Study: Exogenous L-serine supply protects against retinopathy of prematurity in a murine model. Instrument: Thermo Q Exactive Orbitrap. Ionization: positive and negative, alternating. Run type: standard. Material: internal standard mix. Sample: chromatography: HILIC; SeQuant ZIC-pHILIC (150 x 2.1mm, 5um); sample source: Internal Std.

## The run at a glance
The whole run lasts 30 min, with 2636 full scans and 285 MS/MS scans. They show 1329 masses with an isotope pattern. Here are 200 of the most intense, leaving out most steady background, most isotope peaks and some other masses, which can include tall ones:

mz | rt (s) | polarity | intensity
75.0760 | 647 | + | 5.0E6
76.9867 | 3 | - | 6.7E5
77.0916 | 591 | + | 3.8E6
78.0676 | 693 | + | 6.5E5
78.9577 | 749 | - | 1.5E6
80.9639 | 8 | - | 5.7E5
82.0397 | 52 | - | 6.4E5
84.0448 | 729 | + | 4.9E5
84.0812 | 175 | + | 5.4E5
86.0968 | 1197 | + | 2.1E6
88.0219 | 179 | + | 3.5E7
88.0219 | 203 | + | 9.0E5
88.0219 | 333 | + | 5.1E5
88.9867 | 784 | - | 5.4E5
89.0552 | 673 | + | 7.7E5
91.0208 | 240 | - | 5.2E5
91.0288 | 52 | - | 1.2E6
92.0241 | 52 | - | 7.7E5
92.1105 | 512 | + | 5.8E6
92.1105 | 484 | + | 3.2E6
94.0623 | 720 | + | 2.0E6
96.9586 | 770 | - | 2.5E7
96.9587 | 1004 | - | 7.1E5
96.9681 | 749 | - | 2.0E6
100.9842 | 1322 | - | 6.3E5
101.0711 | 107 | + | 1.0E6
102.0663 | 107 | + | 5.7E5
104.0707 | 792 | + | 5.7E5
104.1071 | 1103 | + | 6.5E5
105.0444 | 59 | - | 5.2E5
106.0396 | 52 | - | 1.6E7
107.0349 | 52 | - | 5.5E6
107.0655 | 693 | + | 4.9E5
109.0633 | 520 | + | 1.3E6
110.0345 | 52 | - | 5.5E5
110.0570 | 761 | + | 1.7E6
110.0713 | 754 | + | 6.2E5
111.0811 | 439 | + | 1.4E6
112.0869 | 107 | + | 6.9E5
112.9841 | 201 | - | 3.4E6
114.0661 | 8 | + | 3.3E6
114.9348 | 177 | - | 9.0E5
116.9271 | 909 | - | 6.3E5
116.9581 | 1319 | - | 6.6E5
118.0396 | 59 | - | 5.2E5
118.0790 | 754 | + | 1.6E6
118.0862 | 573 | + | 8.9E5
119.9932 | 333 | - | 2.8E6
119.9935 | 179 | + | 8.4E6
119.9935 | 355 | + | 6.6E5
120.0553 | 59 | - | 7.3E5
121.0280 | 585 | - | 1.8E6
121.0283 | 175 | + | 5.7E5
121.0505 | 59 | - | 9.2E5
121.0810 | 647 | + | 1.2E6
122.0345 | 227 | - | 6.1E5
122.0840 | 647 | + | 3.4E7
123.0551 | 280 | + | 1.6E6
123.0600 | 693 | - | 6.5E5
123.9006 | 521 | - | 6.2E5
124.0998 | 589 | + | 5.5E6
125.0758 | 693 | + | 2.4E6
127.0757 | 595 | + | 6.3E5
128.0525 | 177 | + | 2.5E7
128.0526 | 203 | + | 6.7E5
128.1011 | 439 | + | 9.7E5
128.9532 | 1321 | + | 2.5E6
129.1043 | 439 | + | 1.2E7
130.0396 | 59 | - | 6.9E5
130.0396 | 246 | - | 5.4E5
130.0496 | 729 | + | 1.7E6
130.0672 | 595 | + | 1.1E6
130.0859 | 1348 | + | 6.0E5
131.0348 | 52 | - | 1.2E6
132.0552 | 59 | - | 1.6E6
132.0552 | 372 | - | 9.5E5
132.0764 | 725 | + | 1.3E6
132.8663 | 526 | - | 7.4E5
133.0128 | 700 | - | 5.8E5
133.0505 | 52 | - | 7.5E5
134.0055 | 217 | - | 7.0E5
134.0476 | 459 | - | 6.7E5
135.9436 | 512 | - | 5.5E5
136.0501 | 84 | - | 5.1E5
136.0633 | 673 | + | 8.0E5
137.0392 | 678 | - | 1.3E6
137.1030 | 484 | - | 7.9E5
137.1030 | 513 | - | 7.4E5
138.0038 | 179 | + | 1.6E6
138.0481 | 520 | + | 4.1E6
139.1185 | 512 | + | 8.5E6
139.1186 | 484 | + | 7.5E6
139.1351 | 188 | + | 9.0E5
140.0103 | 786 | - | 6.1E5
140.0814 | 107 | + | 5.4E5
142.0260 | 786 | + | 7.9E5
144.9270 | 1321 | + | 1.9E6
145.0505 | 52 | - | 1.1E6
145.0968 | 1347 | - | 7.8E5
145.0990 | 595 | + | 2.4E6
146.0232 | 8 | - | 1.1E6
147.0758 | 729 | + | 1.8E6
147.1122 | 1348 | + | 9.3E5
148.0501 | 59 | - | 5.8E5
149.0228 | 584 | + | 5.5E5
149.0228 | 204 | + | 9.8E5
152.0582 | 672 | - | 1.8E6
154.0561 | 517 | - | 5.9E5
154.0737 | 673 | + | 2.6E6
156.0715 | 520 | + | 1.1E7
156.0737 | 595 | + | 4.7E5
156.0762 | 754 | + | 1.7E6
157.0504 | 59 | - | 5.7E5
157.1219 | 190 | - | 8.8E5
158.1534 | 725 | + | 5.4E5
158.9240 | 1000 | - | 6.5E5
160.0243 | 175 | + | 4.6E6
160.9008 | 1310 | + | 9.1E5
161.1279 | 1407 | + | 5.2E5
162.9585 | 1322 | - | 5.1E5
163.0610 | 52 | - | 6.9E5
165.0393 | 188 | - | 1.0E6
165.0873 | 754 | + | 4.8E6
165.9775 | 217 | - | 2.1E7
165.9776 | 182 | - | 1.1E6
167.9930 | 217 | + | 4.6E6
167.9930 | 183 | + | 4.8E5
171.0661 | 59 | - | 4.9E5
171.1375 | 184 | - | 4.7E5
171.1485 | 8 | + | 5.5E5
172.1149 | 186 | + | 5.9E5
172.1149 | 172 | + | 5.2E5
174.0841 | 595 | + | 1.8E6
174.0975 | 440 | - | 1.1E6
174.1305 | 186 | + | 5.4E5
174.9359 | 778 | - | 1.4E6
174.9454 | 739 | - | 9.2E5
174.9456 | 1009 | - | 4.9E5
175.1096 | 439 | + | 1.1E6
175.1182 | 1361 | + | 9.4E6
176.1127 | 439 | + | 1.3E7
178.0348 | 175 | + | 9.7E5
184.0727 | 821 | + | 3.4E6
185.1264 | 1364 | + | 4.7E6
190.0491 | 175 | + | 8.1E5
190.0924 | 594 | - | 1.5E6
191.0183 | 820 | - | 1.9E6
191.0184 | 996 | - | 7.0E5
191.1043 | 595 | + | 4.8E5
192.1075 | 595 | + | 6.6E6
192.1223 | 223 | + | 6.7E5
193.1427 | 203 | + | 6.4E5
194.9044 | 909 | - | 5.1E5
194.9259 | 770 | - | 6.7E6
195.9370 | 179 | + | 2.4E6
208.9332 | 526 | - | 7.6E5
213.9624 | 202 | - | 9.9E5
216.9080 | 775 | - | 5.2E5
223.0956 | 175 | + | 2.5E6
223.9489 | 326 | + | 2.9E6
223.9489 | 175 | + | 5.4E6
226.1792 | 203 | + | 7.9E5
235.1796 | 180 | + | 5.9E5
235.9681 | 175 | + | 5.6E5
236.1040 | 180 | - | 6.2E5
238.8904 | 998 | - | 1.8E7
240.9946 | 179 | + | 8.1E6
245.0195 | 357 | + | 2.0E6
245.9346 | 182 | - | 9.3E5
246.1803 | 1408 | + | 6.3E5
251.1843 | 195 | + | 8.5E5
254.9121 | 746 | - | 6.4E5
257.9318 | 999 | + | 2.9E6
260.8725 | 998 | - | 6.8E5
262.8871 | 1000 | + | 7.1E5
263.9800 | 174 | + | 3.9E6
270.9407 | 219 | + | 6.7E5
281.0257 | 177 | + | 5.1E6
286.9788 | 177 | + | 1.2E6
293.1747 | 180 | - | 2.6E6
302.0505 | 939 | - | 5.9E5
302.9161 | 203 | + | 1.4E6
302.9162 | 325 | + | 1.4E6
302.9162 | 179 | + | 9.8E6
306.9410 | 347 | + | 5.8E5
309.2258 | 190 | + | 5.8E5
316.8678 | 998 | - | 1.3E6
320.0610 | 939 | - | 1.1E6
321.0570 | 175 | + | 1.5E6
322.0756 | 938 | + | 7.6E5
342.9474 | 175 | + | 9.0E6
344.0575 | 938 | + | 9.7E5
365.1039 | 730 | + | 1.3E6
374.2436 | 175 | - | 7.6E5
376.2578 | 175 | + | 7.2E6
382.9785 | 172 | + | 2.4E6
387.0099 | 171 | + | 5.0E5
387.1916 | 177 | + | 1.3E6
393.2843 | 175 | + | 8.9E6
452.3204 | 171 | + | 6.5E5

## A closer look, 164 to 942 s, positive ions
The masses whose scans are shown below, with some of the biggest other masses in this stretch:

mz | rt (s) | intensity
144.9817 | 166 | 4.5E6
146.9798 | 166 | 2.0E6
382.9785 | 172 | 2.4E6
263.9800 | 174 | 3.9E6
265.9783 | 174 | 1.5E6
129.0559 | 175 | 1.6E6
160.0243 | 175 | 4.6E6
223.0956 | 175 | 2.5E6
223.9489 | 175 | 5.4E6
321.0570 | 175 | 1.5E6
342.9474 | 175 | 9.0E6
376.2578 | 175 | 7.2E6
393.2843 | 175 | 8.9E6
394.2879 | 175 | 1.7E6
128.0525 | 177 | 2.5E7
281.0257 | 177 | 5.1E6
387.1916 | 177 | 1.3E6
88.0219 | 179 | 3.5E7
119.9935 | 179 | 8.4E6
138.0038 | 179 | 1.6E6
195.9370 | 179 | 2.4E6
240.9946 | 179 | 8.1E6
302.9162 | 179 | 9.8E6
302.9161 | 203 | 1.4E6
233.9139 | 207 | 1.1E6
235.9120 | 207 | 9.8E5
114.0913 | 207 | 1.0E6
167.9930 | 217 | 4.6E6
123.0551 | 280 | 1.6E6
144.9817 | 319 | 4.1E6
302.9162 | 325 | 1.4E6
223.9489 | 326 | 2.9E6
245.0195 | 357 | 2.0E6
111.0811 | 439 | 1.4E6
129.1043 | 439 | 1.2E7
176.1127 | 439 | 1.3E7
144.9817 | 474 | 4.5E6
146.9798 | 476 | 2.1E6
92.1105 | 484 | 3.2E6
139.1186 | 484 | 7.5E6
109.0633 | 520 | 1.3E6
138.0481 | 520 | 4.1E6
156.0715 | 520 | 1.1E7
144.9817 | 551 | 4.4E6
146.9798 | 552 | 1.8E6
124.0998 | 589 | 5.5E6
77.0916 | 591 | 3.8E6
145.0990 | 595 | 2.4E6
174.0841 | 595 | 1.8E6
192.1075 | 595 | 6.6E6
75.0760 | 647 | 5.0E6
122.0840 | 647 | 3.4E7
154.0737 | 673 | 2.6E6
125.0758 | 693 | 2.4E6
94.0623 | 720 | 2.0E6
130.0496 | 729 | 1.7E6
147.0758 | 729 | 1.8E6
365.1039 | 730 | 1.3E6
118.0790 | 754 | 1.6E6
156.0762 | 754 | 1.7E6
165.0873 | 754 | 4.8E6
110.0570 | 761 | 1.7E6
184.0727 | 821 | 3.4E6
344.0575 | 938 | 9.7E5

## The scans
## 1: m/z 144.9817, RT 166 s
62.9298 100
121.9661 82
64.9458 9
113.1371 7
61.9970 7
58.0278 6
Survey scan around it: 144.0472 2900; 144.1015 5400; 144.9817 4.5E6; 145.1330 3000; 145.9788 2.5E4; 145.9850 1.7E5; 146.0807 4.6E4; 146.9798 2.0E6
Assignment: Likely inorganic or metal-containing ion. Confidence 0.65.

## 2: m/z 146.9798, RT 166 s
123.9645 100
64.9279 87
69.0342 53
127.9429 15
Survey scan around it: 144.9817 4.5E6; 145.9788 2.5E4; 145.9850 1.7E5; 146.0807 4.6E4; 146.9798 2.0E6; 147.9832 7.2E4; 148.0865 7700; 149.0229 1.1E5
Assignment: Likely inorganic or metal-containing ion. Confidence 0.65.

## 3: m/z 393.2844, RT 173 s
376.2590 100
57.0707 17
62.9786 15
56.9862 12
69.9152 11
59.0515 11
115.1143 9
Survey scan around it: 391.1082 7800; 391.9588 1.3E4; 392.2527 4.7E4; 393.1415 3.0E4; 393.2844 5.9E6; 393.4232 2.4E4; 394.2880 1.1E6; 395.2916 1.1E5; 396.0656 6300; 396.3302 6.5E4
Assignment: Best ion formula, uncertain: C21H37N4O3+. Confidence 0.62.
Peaks:
- 57.0707: C4H9+
- 376.2590: C21H34N3O3+ (NH3 lost)

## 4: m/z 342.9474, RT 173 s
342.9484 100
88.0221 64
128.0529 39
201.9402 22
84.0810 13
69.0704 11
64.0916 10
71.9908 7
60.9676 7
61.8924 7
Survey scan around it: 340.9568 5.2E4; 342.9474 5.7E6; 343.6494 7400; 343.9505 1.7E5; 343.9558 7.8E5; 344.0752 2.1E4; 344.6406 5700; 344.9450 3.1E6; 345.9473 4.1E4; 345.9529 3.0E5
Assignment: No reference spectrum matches. No formula scored well.

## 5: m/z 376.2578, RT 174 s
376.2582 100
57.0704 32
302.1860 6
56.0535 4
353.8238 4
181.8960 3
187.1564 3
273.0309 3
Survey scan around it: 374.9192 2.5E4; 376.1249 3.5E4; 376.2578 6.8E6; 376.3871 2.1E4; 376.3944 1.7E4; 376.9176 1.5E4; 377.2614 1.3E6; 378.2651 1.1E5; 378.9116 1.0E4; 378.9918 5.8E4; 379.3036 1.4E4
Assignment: Appears at about the same time as scan 3, which has this ion among its fragments, so it may be a piece formed before the scan. Without that clue: Best ion formula, uncertain: C21H34N3O3+. Confidence 0.50.
Peaks:
- 57.0704: C4H9+
- 302.1860: C17H24N3O2+ (C4H10O lost)
- 376.2582: C21H34N3O3+ precursor

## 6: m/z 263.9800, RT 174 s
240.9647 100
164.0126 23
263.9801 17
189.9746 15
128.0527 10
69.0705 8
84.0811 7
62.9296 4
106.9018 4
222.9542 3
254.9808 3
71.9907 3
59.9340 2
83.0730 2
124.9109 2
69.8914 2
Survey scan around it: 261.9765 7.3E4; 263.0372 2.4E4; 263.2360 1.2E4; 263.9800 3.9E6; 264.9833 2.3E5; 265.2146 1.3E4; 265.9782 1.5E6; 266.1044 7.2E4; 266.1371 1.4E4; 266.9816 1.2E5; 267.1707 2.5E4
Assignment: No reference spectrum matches. No formula scored well.

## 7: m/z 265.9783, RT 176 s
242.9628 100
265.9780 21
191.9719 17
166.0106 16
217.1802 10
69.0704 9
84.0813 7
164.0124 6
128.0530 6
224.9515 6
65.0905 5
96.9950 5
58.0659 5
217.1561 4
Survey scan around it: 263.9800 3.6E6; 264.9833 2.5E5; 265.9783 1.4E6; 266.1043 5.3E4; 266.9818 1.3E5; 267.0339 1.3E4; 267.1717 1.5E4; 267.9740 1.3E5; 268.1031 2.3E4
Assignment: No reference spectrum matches. No formula scored well.

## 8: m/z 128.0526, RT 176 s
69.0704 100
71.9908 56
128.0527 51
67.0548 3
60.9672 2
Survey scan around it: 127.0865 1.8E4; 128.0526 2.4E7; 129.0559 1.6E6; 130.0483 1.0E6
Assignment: The ion is C6H10NS+. Confidence 1.00. Likely class: Isothiocyanates.
Peaks:
- 69.0704: C5H9+ (CHNS lost)
- 71.9908: C2H2NS+ (C4H8 lost)
- 128.0527: C6H10NS+ precursor

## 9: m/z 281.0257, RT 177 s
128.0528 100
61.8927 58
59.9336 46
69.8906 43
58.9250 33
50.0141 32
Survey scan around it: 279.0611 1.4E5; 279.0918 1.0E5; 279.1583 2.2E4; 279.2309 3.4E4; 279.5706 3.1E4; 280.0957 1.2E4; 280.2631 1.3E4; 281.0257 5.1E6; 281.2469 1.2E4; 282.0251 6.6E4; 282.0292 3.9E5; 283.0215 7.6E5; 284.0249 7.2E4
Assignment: Likely inorganic or metal-containing ion. Confidence 0.65.

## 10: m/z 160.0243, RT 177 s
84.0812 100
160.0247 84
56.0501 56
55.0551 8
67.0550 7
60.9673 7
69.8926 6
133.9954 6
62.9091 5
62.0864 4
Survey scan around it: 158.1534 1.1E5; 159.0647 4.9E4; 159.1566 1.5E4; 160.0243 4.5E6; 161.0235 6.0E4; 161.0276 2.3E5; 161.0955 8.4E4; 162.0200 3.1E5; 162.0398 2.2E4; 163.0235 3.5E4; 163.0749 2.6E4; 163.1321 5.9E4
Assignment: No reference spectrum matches. Ranked ion formulas (unconfirmed): C6H10NS2+ 0.85. Top candidate: [M+H]+ of C6H9NS2. Assuming C6H10NS2+: assigned ions: 84.0812 C5H10N+, 67.0550 C5H7+, 56.0501 C3H6N+, 55.0551 C4H7+.

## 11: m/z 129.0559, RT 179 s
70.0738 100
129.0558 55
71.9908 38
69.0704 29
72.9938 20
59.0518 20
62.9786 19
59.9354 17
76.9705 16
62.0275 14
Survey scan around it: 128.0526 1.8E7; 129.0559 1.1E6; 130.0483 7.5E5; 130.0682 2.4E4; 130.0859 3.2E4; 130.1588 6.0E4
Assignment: The ion is C6H10NS+. What was isolated is the M+1 isotope of that ion.

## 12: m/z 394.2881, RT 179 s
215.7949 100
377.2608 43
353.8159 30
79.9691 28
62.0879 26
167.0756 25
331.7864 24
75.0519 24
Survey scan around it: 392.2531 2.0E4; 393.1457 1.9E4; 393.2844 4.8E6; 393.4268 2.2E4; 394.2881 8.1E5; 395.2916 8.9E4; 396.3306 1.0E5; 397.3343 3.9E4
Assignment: Best ion formula, uncertain: C21H37N4O3+. What was isolated is the M+1 isotope of that ion.

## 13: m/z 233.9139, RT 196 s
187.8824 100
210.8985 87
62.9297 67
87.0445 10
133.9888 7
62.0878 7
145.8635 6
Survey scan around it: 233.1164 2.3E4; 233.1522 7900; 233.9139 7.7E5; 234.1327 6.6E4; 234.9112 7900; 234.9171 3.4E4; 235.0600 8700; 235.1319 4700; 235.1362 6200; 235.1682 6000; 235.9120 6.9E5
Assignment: Likely inorganic or metal-containing ion. Confidence 0.80.

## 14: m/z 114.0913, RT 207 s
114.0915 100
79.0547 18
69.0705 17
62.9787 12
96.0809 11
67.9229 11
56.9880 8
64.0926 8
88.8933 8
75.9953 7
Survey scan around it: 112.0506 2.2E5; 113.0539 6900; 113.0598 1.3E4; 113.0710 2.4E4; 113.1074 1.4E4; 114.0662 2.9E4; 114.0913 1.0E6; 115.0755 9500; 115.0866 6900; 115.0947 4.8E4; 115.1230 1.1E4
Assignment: Likely formula C6H11NO ([M+H]+, ion C6H12NO+).

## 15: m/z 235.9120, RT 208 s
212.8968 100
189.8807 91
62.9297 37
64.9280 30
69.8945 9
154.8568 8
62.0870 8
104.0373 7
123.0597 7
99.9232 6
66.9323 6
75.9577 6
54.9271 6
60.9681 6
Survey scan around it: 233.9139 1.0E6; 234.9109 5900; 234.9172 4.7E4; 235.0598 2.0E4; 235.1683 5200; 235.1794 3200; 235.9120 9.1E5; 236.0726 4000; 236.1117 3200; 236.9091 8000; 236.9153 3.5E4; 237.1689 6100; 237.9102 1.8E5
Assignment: Likely inorganic or metal-containing ion. Confidence 0.80.

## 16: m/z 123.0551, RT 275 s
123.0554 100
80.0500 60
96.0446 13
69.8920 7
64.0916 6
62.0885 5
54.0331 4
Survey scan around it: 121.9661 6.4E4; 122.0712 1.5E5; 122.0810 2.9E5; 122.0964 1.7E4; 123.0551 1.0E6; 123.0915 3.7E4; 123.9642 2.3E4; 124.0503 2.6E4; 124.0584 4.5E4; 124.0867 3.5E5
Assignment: [M+H]+ of C6H6N2O; best candidate, uncertain: Nicotinamide, NC(=O)c1cccnc1. Confidence 0.55.
Peaks:
- 54.0331: C3H4N+ (C3H3NO lost)
- 80.0500: C5H6N+ (HNCO lost)
- 96.0446: C5H6NO+ (HCN lost)
- 123.0554: C6H7N2O+ precursor
Possible structures for C6H6N2O [M+H]+ (probability):
- Nicotinamide, NC(=O)c1cccnc1: 55%
- Isonicotinamide, NC(=O)c1ccncc1: 35%
- other: 10%

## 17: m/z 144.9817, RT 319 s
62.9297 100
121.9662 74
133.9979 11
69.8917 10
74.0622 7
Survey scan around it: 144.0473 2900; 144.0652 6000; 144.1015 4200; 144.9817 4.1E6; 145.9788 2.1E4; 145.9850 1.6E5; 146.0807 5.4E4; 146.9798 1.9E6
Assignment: Likely inorganic or metal-containing ion. Confidence 0.65.

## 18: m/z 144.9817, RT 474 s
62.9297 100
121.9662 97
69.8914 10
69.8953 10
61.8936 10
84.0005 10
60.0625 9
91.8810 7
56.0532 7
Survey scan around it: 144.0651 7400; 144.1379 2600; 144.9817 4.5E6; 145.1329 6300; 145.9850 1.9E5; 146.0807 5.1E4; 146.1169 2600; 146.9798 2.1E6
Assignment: Likely inorganic or metal-containing ion. Confidence 0.65.

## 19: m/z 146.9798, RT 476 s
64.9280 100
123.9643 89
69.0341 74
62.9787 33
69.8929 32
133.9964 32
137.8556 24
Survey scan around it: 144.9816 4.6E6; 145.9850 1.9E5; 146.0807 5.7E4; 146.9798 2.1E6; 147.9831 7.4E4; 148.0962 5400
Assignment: Likely inorganic or metal-containing ion. Confidence 0.65.

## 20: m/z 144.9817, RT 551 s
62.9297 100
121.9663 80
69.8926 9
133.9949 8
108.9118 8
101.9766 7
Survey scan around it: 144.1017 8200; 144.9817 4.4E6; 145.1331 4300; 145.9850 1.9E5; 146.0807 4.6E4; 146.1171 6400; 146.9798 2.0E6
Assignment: Likely inorganic or metal-containing ion. Confidence 0.65.

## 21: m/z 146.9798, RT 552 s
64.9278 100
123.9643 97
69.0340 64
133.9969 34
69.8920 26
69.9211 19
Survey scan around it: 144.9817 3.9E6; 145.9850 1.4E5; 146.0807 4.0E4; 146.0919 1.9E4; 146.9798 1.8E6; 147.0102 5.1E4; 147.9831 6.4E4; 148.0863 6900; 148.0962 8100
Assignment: Likely inorganic or metal-containing ion. Confidence 0.65.

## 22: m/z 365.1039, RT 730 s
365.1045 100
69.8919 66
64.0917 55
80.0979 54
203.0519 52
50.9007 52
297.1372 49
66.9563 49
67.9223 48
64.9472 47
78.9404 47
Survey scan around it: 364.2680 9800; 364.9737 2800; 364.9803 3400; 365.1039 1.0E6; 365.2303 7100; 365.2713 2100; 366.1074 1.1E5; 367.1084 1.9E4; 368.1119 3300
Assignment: Best ion formula, uncertain: C12H22NaO11+. Some main peaks are unassigned, so the spectrum may be mixed.

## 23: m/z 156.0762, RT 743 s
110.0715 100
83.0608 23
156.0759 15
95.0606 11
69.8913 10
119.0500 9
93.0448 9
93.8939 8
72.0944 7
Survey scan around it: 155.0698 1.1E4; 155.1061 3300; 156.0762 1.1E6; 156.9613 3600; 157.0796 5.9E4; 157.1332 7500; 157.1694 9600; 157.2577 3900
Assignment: [M+H]+ of C6H9N3O2, probably histidine, NC(Cc1c[nH]cn1)C(=O)O. Confidence 0.88. Likely class: Carboxylic acids and derivatives.
Peaks:
- 83.0608: C4H7N2+ (C2H3NO2 lost)
- 93.0448: C5H5N2+ (CH5NO2 lost)
- 95.0606: C5H7N2+ (CH3NO2 lost)
- 110.0715: C5H8N3+ histidine immonium
- 156.0759: C6H10N3O2+ precursor
Possible structures for C6H9N3O2 [M+H]+ (probability):
- histidine, NC(Cc1c[nH]cn1)C(=O)O: 88%
- other: 12%

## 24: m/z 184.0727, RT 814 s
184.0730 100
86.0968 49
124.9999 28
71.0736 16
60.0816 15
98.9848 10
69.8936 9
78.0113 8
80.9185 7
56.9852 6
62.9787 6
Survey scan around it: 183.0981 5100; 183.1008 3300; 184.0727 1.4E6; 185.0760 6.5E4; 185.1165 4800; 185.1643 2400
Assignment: The ion is C5H15NO4P+. Confidence 1.00.
Peaks:
- 60.0816: C3H10N+
- 86.0968: C5H12N+ (H3PO4 lost)
- 98.9848: H4O4P+ (C5H11N lost)
- 124.9999: C2H6O4P+ (C3H9N lost)
- 184.0730: C5H15NO4P+ precursor
Possible structures for C5H14NO4P [M]+ (probability):
- Phosphocholine, C[N+](C)(C)CCOP(=O)([O-])O: 49%
- other: 51%

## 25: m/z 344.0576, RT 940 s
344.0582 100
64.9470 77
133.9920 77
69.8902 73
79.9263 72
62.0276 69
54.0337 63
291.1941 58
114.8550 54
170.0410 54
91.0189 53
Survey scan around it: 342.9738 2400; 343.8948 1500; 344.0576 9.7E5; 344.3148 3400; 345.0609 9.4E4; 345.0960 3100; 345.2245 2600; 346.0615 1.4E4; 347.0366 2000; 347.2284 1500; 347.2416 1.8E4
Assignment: Best ion formula, uncertain: C11H15NNaO10+. This scan alone may not settle the call. Some main peaks are unassigned, so the spectrum may be mixed.

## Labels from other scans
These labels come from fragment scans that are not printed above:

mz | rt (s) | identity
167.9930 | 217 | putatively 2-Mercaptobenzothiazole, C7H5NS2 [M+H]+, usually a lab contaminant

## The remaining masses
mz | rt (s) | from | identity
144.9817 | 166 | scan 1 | probably an inorganic or metal-containing ion
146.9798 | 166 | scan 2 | probably an inorganic or metal-containing ion
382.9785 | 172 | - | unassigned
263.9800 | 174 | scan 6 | unassigned
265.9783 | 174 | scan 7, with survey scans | probably an isotope peak of 263.9800
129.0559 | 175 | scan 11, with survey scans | probably an isotope peak of 128.0525
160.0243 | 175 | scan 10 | unassigned
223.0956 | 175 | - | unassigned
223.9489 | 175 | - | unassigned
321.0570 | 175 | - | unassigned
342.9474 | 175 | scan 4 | unassigned
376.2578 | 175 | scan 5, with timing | C21H34N3O3+, probably an in-source fragment of the molecule that gives 393.2843 (tentatively C21H37N4O3+)
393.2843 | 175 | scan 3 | tentatively C21H37N4O3+
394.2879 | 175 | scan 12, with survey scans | probably an isotope peak of 393.2843
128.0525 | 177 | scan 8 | C6H10NS+
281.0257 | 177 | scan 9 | probably an inorganic or metal-containing ion
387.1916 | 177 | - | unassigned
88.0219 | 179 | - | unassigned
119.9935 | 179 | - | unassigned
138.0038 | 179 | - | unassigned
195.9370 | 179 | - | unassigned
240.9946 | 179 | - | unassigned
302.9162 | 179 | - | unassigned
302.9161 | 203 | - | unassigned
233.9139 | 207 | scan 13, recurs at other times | probably an inorganic or metal-containing ion (perhaps background, or a peak's tail)
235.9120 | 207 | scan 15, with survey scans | probably an isotope peak of 233.9139
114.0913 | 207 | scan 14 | probably C6H11NO [M+H]+
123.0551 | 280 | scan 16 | tentatively Nicotinamide, C6H6N2O [M+H]+
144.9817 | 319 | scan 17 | probably an inorganic or metal-containing ion
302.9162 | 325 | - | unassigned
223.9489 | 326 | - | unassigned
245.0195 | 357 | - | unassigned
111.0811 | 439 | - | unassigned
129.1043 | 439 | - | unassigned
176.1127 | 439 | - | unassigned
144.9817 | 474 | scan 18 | probably an inorganic or metal-containing ion
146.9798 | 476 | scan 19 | probably an inorganic or metal-containing ion
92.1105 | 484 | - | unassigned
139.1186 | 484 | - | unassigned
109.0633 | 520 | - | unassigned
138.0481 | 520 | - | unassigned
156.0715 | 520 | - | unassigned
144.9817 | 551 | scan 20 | probably an inorganic or metal-containing ion
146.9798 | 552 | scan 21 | probably an inorganic or metal-containing ion
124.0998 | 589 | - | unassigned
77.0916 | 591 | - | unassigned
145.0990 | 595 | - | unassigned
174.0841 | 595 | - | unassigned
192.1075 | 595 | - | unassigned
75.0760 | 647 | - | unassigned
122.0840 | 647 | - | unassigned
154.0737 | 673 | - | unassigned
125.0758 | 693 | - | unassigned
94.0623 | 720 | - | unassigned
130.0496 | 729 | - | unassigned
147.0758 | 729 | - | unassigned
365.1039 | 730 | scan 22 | tentatively C12H22NaO11+ (the spectrum may be mixed)
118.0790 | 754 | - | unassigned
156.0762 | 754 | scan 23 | likely histidine, C6H9N3O2 [M+H]+
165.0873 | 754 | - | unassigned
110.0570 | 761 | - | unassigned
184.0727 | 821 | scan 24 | C5H15NO4P+
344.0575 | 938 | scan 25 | tentatively C11H15NNaO10+ (the spectrum may be mixed)